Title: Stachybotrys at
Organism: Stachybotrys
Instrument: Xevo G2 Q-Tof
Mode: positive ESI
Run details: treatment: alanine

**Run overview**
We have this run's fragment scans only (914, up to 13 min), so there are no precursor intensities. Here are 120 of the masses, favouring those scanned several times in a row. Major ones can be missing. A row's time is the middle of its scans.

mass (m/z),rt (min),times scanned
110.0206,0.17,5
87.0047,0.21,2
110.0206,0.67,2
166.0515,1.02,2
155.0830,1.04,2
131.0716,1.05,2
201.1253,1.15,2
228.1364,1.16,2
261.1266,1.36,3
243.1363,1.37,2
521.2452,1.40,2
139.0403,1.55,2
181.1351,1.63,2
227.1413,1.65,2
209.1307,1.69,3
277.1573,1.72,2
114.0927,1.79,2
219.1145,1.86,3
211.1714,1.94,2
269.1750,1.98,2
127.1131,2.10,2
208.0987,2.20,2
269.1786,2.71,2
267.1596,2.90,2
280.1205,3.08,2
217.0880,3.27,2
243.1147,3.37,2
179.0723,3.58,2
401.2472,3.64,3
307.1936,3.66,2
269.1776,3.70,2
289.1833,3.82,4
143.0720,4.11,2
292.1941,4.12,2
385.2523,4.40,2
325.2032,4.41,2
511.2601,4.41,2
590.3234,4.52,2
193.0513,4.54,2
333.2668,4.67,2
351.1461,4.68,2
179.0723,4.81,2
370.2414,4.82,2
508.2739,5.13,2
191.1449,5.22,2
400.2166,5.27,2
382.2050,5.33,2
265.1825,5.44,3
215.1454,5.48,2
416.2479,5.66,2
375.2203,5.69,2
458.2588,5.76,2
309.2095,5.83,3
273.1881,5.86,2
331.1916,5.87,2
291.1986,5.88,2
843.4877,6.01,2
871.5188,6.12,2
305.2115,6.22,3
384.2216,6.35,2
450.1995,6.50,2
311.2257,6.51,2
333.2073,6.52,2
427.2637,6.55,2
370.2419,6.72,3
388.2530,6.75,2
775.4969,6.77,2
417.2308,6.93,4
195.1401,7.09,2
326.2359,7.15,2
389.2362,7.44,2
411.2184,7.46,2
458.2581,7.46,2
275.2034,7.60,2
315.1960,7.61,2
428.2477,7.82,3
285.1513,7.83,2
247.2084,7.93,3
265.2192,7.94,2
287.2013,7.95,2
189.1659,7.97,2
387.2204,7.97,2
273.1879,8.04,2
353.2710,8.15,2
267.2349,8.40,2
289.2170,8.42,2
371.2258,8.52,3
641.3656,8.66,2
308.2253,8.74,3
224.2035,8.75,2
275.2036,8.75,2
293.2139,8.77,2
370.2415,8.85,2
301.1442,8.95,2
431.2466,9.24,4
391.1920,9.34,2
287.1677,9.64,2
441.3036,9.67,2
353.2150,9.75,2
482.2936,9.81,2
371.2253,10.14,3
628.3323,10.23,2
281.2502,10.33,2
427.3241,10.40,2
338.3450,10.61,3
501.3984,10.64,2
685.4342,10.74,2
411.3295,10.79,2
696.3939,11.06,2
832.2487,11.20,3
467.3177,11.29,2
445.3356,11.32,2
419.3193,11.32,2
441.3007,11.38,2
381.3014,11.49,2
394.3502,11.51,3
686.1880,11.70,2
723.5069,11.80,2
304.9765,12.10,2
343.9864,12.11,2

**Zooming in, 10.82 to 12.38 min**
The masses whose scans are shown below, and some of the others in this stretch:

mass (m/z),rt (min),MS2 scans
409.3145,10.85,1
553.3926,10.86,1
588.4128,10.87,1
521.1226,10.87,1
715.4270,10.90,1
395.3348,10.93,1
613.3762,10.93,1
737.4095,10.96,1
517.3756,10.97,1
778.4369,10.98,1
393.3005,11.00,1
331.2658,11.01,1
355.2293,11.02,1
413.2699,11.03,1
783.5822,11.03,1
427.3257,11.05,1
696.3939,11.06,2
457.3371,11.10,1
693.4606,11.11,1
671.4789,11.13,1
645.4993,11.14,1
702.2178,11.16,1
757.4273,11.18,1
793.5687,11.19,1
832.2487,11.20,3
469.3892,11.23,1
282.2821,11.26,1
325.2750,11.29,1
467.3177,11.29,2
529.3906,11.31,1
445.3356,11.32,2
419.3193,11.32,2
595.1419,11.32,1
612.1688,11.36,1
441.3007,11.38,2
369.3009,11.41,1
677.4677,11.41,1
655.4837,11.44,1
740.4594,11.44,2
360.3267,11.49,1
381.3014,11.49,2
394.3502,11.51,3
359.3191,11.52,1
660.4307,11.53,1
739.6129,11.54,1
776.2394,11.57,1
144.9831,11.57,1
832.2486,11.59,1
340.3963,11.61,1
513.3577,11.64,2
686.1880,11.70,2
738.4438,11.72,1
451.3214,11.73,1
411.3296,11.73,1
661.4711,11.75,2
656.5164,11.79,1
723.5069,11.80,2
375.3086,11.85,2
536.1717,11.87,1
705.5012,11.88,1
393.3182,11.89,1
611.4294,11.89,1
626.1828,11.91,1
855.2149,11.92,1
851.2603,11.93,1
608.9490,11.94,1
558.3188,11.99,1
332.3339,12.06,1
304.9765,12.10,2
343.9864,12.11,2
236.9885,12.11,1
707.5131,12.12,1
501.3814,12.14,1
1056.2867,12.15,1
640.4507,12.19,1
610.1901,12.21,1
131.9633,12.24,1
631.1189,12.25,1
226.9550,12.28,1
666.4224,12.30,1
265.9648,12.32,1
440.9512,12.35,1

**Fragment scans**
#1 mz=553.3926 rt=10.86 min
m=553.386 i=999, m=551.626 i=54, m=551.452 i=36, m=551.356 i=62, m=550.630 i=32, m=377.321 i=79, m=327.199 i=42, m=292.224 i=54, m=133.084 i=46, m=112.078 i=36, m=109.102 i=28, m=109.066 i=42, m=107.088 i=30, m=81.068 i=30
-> No annotation.

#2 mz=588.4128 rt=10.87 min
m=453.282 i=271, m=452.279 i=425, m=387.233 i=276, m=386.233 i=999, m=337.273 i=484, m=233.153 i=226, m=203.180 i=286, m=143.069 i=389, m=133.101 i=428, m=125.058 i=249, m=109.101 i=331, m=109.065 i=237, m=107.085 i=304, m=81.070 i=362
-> By mass alone: 133.101 C10H13+, 109.101 C8H13+, 109.065 C7H9O+, 107.085 C8H11+, 81.070 C6H9+.

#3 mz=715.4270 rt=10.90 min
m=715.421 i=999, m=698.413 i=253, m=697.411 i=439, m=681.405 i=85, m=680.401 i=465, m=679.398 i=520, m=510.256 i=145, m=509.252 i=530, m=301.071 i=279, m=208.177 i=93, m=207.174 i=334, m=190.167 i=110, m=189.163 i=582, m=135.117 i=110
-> Best ion formula, uncertain: C44H59O8+. Confidence 0.50.
Fragment ions: m/z 715.421 C44H59O8+ (precursor); m/z 698.413 C44H58O7+•; m/z 697.411 C44H57O7+ (H2O lost); m/z 680.401 C44H56O6+•; m/z 679.398 C44H55O6+ (2 H2O lost); m/z 509.252 C30H37O7+; m/z 301.071 C16H13O6+; m/z 207.174 C14H23O+; m/z 189.163 C14H21+; m/z 135.117 C10H15+

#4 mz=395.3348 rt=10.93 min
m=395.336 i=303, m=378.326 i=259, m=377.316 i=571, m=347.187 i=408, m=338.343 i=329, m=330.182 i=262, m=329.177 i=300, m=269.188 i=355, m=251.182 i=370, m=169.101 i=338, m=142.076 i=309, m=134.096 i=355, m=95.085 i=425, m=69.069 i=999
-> Best ion formula, uncertain: C28H43O+.

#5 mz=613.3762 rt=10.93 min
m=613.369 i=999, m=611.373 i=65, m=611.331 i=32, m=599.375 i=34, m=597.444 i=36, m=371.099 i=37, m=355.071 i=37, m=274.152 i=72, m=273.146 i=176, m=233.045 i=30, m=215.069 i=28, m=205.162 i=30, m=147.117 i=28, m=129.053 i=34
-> Best ion formula, uncertain: C34H54NaO8+. Confidence 0.60.
Fragment ions: m/z 613.369 C34H54NaO8+ (precursor); m/z 233.045 C12H9O5+; m/z 147.117 C11H15+; m/z 129.053 C6H9O3+
Structure candidates for C34H54O8 [M+Na]+, most likely first: Ergosterol peroxide glucoside, CC(C)C(C)C=CC(C)C1CCC2C1(C)CCC1C23C=CC2(CC(OC4OC(CO)C(O)C(O)C4O)CCC12C)OO3: 0.20; not listed: 0.80

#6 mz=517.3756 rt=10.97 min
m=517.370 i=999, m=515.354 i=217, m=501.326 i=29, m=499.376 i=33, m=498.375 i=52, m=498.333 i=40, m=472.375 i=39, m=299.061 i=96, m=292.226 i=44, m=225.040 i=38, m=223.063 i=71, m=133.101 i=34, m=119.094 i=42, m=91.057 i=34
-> Ion formula C26H54NaO8+; adduct and structure open. This ion alone may not settle the call.

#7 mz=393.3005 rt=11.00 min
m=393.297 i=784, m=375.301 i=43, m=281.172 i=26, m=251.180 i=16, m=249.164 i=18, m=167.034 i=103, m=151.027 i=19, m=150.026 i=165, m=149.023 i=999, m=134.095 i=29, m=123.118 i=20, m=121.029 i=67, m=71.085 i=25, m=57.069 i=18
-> C22H42NaO4+; most likely C22H42O4 as [M+Na]+. No structure assigned.

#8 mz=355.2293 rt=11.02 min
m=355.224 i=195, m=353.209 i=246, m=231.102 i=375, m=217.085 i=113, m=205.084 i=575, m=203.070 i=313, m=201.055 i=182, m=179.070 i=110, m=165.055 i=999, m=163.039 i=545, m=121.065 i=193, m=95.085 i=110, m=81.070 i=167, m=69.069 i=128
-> Likely CC(C)=CCCC(C)=CCCC1(C)C=Cc2c(O)cc(C)c(C=O)c2O1 or a close isomer (C23H30O3, [M+H]+). Confidence 0.73.
Fragment ions: m/z 355.224 C23H31O3+ (precursor); m/z 231.102 C14H15O3+; m/z 217.085 C13H13O3+; m/z 205.084 C12H13O3+; m/z 203.070 C12H11O3+; m/z 201.055 C12H9O3+; m/z 179.070 C10H11O3+; m/z 165.055 C9H9O3+; m/z 163.039 C9H7O3+; m/z 121.065 C8H9O+; m/z 95.085 C7H11+; m/z 81.070 C6H9+; m/z 69.069 C5H9+

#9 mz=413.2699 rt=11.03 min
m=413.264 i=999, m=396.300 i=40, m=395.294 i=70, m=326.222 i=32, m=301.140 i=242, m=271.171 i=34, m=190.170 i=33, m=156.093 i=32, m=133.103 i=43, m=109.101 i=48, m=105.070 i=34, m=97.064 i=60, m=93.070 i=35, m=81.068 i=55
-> Best ion formula, uncertain: C24H38NaO4+. Confidence 0.87.
Fragment ions: m/z 413.264 C24H38NaO4+ (precursor); m/z 301.140 C16H22NaO4+; m/z 190.170 C14H22+•; m/z 156.093 C12H12+•; m/z 109.101 C8H13+; m/z 105.070 C8H9+; m/z 97.064 C6H9O+; m/z 93.070 C7H9+
Structure candidates for C24H38O4 [M+Na]+, most likely first: Diisooctyl phthalate, CC(C)CCCCCOC(=O)c1ccccc1C(=O)OCCCCCC(C)C: 0.25; Dioctyl Phthalate, CCCCCCCCOC(=O)c1ccccc1C(=O)OCCCCCCCC: 0.04; CCCCCCC(C)OC(=O)c1ccccc1C(=O)OC(C)CCCCCC: 0.03; not listed: 0.68

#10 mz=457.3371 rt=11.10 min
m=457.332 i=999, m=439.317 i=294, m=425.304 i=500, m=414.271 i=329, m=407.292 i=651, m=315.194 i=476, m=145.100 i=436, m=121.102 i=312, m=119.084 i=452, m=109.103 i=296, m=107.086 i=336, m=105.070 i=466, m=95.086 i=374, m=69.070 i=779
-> Best ion formula, uncertain: C29H45O4+. Confidence 0.83.
Fragment ions: m/z 439.317 C29H43O3+ (H2O lost); m/z 425.304 C28H41O3+ (CH4O lost); m/z 407.292 C28H39O2+; m/z 315.194 C20H27O3+; m/z 145.100 C11H13+; m/z 121.102 C9H13+; m/z 107.086 C8H11+; m/z 105.070 C8H9+; m/z 95.086 C7H11+; m/z 69.070 C5H9+

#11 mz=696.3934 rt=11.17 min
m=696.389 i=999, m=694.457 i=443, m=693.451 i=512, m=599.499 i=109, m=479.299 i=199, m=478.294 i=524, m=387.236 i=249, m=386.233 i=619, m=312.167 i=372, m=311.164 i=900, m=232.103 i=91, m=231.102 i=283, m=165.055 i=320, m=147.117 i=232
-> By mass alone: 147.117 C11H15+.

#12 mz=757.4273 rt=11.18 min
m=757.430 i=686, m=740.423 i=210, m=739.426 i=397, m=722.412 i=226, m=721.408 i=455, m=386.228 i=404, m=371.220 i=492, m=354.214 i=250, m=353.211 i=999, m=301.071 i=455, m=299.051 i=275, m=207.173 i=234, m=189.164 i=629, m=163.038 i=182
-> Not annotated.

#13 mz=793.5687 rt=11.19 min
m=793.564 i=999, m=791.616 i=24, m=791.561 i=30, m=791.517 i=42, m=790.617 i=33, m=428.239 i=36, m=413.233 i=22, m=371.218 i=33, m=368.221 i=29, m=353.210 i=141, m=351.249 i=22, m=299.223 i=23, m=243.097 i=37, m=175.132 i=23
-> No annotation.

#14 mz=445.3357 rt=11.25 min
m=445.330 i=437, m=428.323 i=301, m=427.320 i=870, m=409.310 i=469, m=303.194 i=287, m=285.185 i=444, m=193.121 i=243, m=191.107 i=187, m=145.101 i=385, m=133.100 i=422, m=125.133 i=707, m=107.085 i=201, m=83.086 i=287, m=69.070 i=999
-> C28H45O4+; most likely C28H44O4 as [M+H]+. No structure assigned. Confidence 0.87.
Fragment ions: m/z 445.330 C28H45O4+ (precursor); m/z 427.320 C28H43O3+ (H2O lost); m/z 409.310 C28H41O2+ (2 H2O lost); m/z 303.194 C19H27O3+; m/z 285.185 C19H25O2+; m/z 193.121 C12H17O2+; m/z 191.107 C12H15O2+; m/z 145.101 C11H13+; m/z 133.100 C10H13+; m/z 125.133 C9H17+; m/z 107.085 C8H11+; m/z 83.086 C6H11+; m/z 69.070 C5H9+
Structure candidates for C28H44O4 [M+H]+, most likely first: 3beta,5alpha,9alpha-trihydroxyergosta-7,22-dien-6-one, CC(C)C(C)C=CC(C)C1CCC2C3=CC(=O)C4(O)CC(O)CCC4(C)C3(O)CCC21C: 0.33; CC(C)C(C)C=CC(C)C1CCC2C3(CCC12C)CC(=O)C1(O)CC(O)CCC1(C)C3=O: 0.08; CC(C)C(C)C=CC(C)C1CCC2C1(C)CCC1C23OOC2(C=C3O)CC(O)CCC12C: 0.07; 5,9-Epidioxy-3-hydroxyergost-7-en-6-one, CC(C)C(C)CCC(C)C1CCC2C3=CC(=O)C45CC(O)CCC4(C)C3(CCC21C)OO5: 0.03; not listed: 0.49

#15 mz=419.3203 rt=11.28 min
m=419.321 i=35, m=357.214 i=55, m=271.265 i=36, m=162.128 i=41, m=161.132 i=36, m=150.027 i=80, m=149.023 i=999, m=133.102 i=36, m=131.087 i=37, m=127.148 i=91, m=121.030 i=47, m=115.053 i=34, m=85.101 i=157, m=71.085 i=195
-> C26H43O4+; most likely C26H42O4 as [M+H]+. No structure assigned. Confidence 0.89. Class: Benzene and substituted derivatives.
Fragment ions: m/z 149.023 C8H5O3+; m/z 127.148 C9H19+; m/z 85.101 C6H13+; m/z 71.085 C5H11+
Structure candidates for C26H42O4 [M+H]+, most likely first: Diisononyl phthalate, CC(C)CCCCCCOC(=O)c1ccccc1C(=O)OCCCCCCC(C)C: 0.10; Octyl decyl phthalate, CCCCCCCCCCOC(=O)c1ccccc1C(=O)OCCCCCCCC: 0.08; bis(4,5,5-trimethylhexyl) benzene-1,2-dicarboxylate, CC(CCCOC(=O)c1ccccc1C(=O)OCCCC(C)C(C)(C)C)C(C)(C)C: 0.05; bis(4,5-dimethylheptyl) benzene-1,2-dicarboxylate, CCC(C)C(C)CCCOC(=O)c1ccccc1C(=O)OCCCC(C)C(C)CC: 0.04; Dinonyl phthalate, CCCCCCCCCOC(=O)c1ccccc1C(=O)OCCCCCCCCC: 0.03; not listed: 0.70

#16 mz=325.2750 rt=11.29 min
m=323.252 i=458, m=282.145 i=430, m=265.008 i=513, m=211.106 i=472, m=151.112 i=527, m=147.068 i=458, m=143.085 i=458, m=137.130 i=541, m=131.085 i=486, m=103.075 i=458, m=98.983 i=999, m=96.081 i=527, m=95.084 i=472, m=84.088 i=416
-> By mass alone: 151.112 C10H15O+, 96.081 C6H10N+.

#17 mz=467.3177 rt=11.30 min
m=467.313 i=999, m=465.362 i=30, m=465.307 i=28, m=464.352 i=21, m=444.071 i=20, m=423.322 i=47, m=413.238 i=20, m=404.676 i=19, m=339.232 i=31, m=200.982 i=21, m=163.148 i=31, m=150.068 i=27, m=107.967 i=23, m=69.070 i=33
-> Elutes with scan 14, and the two masses fit one molecule, C28H44O4, as [M+H]+ there and [M+Na]+ here. So this ion is probably C28H44NaO4+.

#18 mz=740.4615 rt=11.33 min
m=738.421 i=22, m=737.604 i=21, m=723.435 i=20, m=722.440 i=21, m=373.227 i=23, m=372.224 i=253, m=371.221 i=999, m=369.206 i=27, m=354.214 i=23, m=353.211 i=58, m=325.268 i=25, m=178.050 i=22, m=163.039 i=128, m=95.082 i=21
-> Tentative formulas, best first: C37H67NNaO12+, score 0.10.

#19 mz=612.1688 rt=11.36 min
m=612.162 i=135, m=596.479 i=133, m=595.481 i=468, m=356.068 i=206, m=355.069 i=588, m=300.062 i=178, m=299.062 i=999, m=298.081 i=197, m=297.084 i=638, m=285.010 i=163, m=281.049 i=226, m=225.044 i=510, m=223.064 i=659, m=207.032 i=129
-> Unknown.

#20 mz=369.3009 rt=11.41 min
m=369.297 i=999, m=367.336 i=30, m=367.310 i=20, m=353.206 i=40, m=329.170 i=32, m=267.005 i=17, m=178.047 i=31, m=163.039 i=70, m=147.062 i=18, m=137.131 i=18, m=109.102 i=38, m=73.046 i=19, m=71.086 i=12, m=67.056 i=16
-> By mass alone: 109.102 C8H13+, 71.086 C5H11+.

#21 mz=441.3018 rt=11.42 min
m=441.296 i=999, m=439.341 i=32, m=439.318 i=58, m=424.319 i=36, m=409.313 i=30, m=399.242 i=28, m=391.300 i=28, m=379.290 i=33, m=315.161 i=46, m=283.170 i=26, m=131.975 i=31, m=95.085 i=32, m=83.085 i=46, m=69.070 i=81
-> Comes out with scan 15, and together they fit one molecule, C26H42O4, as [M+H]+ there and [M+Na]+ here. So this ion is probably C26H42NaO4+.

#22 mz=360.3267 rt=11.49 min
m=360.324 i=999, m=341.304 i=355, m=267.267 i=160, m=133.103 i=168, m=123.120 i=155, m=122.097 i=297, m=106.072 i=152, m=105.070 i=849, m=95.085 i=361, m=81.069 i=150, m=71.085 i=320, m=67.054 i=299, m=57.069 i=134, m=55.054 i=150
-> Best ion formula, uncertain: C24H42NO+. A better scan would help confirm this. Confidence 0.70.
Fragment ions: m/z 360.324 C24H42NO+ (precursor); m/z 267.267 C18H35O+ (C6H7N lost); m/z 122.097 C8H12N+; m/z 105.070 C8H9+; m/z 95.085 C7H11+; m/z 81.069 C6H9+; m/z 71.085 C5H11+; m/z 67.054 C5H7+; m/z 57.069 C4H9+; m/z 55.054 C4H7+
Structure candidates for C24H41NO [M+H]+, most likely first: C16 0 N-Acyl 2-phenylethylamine, CCCCCCCCCCCCCCCC(=O)NCCc1ccccc1: 0.22; not listed: 0.78

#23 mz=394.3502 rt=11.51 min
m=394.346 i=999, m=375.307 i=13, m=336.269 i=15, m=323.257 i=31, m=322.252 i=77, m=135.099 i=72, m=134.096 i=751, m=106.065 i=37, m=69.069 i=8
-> [M+H]+ of C28H43N; best candidate, uncertain: DODPA, CC(C)(C)CC(C)(C)c1ccc(Nc2ccc(C(C)(C)CC(C)(C)C)cc2)cc1. Confidence 0.70. Class: Benzene and substituted derivatives.
Fragment ions: m/z 394.346 C28H44N+ (precursor); m/z 322.252 C23H32N+ (C5H12 lost); m/z 134.096 C9H12N+; m/z 106.065 C7H8N+
Structure candidates for C28H43N [M+H]+, most likely first: DODPA, CC(C)(C)CC(C)(C)c1ccc(Nc2ccc(C(C)(C)CC(C)(C)C)cc2)cc1: 0.70; CCCCCC(C)(C)c1ccc(Nc2ccc(C(C)(C)CCCCC)cc2)cc1: 0.12; CCC(C)(C)C(C)(C)c1ccc(Nc2ccc(C(C)(C)C(C)(C)CC)cc2)cc1: 0.04; not listed: 0.14

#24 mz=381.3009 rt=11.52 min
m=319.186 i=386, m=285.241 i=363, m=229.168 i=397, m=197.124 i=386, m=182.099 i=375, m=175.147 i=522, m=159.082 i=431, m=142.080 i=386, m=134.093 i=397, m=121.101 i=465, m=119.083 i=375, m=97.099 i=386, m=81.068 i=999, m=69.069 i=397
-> Ion formula C21H42NaO4+; adduct and structure open. This ion alone may not settle the call.

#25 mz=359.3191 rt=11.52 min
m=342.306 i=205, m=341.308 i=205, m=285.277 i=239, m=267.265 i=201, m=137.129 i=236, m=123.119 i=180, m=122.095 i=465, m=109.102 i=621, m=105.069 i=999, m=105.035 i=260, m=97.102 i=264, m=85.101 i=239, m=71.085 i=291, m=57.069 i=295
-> Probably MG 18:0, C21H42O4, as [M+H]+.

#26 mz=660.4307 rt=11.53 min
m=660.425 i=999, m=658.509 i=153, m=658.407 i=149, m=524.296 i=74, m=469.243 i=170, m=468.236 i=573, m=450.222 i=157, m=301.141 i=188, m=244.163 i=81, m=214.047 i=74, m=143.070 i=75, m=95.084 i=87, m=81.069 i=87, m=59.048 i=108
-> By mass alone: 81.069 C6H9+.

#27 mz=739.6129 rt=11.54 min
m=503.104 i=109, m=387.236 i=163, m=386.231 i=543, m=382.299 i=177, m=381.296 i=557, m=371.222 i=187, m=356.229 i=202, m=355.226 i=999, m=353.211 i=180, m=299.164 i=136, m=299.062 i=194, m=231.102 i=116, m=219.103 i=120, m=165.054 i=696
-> Appears at about the same time as scan 25, and together they fit one molecule, C21H42O4, as [M+H]+ there and [2M+Na]+ here. The ion is then C42H84NaO8+.

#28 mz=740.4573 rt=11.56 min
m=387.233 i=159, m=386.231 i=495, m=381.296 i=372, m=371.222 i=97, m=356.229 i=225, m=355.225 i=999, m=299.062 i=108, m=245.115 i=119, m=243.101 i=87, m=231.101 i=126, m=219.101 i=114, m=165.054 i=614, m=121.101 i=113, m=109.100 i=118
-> By mass alone: 121.101 C9H13+, 109.100 C8H13+.

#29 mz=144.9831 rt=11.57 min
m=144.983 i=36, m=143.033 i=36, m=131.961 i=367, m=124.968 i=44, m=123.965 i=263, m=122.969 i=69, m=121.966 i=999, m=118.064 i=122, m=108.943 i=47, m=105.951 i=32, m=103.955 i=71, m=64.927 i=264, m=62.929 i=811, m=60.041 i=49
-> Likely inorganic or metal-containing ion. Confidence 0.80.

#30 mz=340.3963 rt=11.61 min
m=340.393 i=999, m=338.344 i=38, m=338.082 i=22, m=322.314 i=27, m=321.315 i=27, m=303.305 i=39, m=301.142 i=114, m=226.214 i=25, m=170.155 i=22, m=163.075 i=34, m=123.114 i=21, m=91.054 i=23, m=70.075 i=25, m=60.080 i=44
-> By mass alone: 91.054 C7H7+, 60.080 C3H10N+.

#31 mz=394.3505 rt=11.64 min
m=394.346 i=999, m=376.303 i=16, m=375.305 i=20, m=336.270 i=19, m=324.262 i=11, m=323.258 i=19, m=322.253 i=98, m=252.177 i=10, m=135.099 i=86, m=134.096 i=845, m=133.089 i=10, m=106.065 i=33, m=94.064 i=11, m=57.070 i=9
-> [M+H]+ of C28H43N; best candidate, uncertain: DODPA, CC(C)(C)CC(C)(C)c1ccc(Nc2ccc(C(C)(C)CC(C)(C)C)cc2)cc1. Confidence 0.70. Class: Benzene and substituted derivatives.
Fragment ions: m/z 394.346 C28H44N+ (precursor); m/z 322.253 C23H32N+ (C5H12 lost); m/z 134.096 C9H12N+
Structure candidates for C28H43N [M+H]+, most likely first: DODPA, CC(C)(C)CC(C)(C)c1ccc(Nc2ccc(C(C)(C)CC(C)(C)C)cc2)cc1: 0.70; CCCCCC(C)(C)c1ccc(Nc2ccc(C(C)(C)CCCCC)cc2)cc1: 0.12; CCC(C)(C)C(C)(C)c1ccc(Nc2ccc(C(C)(C)C(C)(C)CC)cc2)cc1: 0.04; not listed: 0.14

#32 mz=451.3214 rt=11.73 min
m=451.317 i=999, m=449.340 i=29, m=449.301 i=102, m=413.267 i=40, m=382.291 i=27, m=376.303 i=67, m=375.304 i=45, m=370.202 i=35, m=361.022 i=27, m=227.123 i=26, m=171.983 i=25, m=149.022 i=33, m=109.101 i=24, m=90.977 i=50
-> By mass alone: 109.101 C8H13+.

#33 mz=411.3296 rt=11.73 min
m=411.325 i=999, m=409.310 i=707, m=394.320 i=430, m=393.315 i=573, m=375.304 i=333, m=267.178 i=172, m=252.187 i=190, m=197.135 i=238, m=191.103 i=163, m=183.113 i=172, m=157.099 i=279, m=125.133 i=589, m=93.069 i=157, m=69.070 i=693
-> C28H43O2+; most likely C28H42O2 as [M+H]+. No structure assigned. Confidence 0.72.
Fragment ions: m/z 411.325 C28H43O2+ (precursor); m/z 394.320 C28H42O+•; m/z 393.315 C28H41O+ (H2O lost); m/z 375.304 C28H39+ (2 H2O lost); m/z 252.187 C19H24+•; m/z 125.133 C9H17+; m/z 93.069 C7H9+; m/z 69.070 C5H9+

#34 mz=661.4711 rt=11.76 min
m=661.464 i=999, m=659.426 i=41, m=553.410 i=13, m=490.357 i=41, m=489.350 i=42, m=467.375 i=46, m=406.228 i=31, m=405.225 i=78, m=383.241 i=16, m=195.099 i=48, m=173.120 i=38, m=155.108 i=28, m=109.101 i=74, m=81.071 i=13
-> Best ion formula, uncertain: C37H66NaO8+.

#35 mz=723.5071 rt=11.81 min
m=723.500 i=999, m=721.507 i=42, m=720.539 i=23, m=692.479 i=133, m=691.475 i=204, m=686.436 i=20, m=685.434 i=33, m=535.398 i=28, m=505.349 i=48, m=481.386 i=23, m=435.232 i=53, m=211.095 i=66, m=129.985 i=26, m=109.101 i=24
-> C39H72NaO10+; most likely C39H72O10 as [M+Na]+. No structure assigned. Confidence 0.85. Class: Glycerolipids. A better scan would help confirm this.
Fragment ions: m/z 723.500 C39H72NaO10+ (precursor); m/z 692.479 C38H69NaO9+•; m/z 691.475 C38H68NaO9+ (CH4O lost); m/z 505.349 C28H50NaO6+; m/z 435.232 C22H36NaO7+; m/z 211.095 C11H15O4+; m/z 109.101 C8H13+

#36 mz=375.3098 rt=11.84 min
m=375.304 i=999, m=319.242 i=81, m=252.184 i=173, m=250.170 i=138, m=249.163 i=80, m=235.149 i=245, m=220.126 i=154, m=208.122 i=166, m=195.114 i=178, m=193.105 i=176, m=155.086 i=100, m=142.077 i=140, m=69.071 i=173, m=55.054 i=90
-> Best ion formula, uncertain: C28H39+. A better scan would help confirm this.

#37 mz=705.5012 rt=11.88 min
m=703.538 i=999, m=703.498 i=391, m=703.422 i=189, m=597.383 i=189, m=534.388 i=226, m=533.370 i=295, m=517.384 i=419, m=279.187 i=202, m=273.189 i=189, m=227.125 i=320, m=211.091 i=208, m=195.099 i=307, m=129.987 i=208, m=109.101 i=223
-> By mass alone: 109.101 C8H13+.

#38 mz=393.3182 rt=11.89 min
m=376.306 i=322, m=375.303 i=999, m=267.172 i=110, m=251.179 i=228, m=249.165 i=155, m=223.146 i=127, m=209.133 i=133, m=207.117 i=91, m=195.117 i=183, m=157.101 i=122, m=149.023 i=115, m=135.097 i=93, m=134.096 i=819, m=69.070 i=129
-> C28H41O+; most likely C28H40O as [M+H]+. No structure assigned. Confidence 0.74.
Fragment ions: m/z 375.303 C28H39+ (H2O lost); m/z 251.179 C19H23+; m/z 249.165 C19H21+; m/z 209.133 C16H17+; m/z 207.117 C16H15+; m/z 195.117 C15H15+; m/z 157.101 C12H13+; m/z 69.070 C5H9+

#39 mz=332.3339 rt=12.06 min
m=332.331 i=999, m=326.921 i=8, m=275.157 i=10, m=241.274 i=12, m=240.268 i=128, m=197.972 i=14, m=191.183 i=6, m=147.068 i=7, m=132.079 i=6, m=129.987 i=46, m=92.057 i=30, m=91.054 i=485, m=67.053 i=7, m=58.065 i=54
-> [M]+ of C23H42N: Benzyl-dimethyl-tetradecylammonium, CCCCCCCCCCCCCC[N+](C)(C)Cc1ccccc1, or an isomer much like it. Confidence 0.95. Class: Benzene and substituted derivatives.
Fragment ions: m/z 332.331 C23H42N+ (precursor); m/z 240.268 C16H34N+ (C7H8 lost); m/z 91.054 C7H7+; m/z 58.065 C3H8N+

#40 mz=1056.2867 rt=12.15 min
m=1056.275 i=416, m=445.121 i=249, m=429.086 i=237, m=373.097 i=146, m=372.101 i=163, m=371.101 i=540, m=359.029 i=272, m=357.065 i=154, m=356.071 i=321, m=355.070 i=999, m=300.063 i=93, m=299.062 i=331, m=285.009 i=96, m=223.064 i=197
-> Likely siloxane background ion. Confidence 0.95.

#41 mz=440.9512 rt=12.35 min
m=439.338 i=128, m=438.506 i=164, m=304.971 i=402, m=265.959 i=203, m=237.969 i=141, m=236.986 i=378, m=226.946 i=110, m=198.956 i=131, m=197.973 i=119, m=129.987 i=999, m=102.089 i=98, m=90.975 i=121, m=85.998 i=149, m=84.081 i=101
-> By mass alone: 84.081 C5H10N+.

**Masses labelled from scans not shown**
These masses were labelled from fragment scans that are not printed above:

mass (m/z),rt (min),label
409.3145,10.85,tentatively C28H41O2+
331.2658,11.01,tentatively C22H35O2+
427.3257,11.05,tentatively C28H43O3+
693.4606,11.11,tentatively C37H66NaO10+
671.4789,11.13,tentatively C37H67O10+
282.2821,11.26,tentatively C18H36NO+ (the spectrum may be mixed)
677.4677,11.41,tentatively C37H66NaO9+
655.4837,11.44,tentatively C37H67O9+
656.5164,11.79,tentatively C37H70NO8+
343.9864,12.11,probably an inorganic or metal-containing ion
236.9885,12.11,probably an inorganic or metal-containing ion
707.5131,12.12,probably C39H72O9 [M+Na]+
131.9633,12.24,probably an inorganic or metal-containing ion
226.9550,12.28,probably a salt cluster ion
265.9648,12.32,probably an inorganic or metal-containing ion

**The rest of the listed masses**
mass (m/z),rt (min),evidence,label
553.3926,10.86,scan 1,unlabelled
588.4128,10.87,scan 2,unlabelled
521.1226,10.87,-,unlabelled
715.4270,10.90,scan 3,tentatively C44H59O8+
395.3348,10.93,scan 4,tentatively C28H43O+
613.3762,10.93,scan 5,tentatively C34H54NaO8+
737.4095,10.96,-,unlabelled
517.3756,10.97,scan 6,probably C26H54NaO8+
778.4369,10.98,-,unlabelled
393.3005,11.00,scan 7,probably C22H42O4 [M+Na]+
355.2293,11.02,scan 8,"likely CC(C)=CCCC(C)=CCCC1(C)C=Cc2c(O)cc(C)c(C=O)c2O1 or an isomer, C23H30O3 [M+H]+"
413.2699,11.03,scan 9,tentatively C24H38NaO4+
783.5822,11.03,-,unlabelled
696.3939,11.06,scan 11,unlabelled
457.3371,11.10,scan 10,tentatively C29H45O4+
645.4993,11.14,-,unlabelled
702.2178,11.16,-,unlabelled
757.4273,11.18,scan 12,unlabelled
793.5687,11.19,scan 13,unlabelled
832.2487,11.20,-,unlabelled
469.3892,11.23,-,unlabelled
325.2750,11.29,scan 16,unlabelled
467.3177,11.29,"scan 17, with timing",probably [M+Na]+ of the molecule that gives 445.3356 (C28H44O4)
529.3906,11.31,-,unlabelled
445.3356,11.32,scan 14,probably C28H44O4 [M+H]+
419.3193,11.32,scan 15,probably C26H42O4 [M+H]+
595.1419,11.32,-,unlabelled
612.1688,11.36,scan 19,unlabelled
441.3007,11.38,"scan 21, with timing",probably [M+Na]+ of the molecule that gives 419.3193 (C26H42O4)
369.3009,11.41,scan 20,unlabelled
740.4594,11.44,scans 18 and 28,unlabelled
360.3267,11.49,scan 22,tentatively C24H42NO+
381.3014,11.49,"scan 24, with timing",probably [M+Na]+ of the molecule that gives 359.3191 (likely MG 18:0)
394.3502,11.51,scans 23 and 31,"tentatively DODPA, C28H43N [M+H]+, usually a lab contaminant"
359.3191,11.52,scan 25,"likely MG 18:0, C21H42O4 [M+H]+"
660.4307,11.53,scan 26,unlabelled
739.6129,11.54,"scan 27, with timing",probably [2M+Na]+ of the molecule that gives 359.3191 (likely MG 18:0)
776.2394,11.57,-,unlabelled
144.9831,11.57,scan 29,probably an inorganic or metal-containing ion
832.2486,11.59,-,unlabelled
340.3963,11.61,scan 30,unlabelled
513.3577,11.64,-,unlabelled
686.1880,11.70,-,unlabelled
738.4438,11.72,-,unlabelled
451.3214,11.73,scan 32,unlabelled
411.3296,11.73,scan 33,probably C28H42O2 [M+H]+
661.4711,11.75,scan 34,tentatively C37H66NaO8+
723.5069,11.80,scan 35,probably C39H72O10 [M+Na]+
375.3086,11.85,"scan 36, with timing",probably [M+H-H2O]+ of the molecule that gives 393.3182 (C28H40O)
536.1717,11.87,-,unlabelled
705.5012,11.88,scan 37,unlabelled
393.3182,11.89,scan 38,probably C28H40O [M+H]+
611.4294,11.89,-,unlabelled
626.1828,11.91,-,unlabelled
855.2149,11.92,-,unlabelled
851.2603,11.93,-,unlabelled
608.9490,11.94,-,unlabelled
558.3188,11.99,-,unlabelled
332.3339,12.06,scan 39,"Benzyl-dimethyl-tetradecylammonium or an isomer, C23H42N [M]+, usually a lab contaminant"
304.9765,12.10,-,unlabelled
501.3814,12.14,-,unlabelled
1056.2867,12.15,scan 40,probably a siloxane background ion
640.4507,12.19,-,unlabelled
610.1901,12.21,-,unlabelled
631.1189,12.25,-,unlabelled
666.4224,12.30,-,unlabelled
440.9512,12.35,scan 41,unlabelled

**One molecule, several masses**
- At 11.32 min, 2 masses probably come from one molecule, C28H44O4: 445.3356 [M+H]+ and 467.3177 [M+Na]+.
- At 11.32 min, 2 masses probably come from one molecule, C26H42O4: 419.3193 [M+H]+ and 441.3007 [M+Na]+.
- At 11.52 min, 3 masses probably come from one molecule, likely MG 18:0 (C21H42O4): 359.3191 [M+H]+, 381.3014 [M+Na]+ and 739.6129 [2M+Na]+.
- At 11.89 min, 2 masses probably come from one molecule, C28H40O: 393.3182 [M+H]+ and 375.3086 [M+H-H2O]+.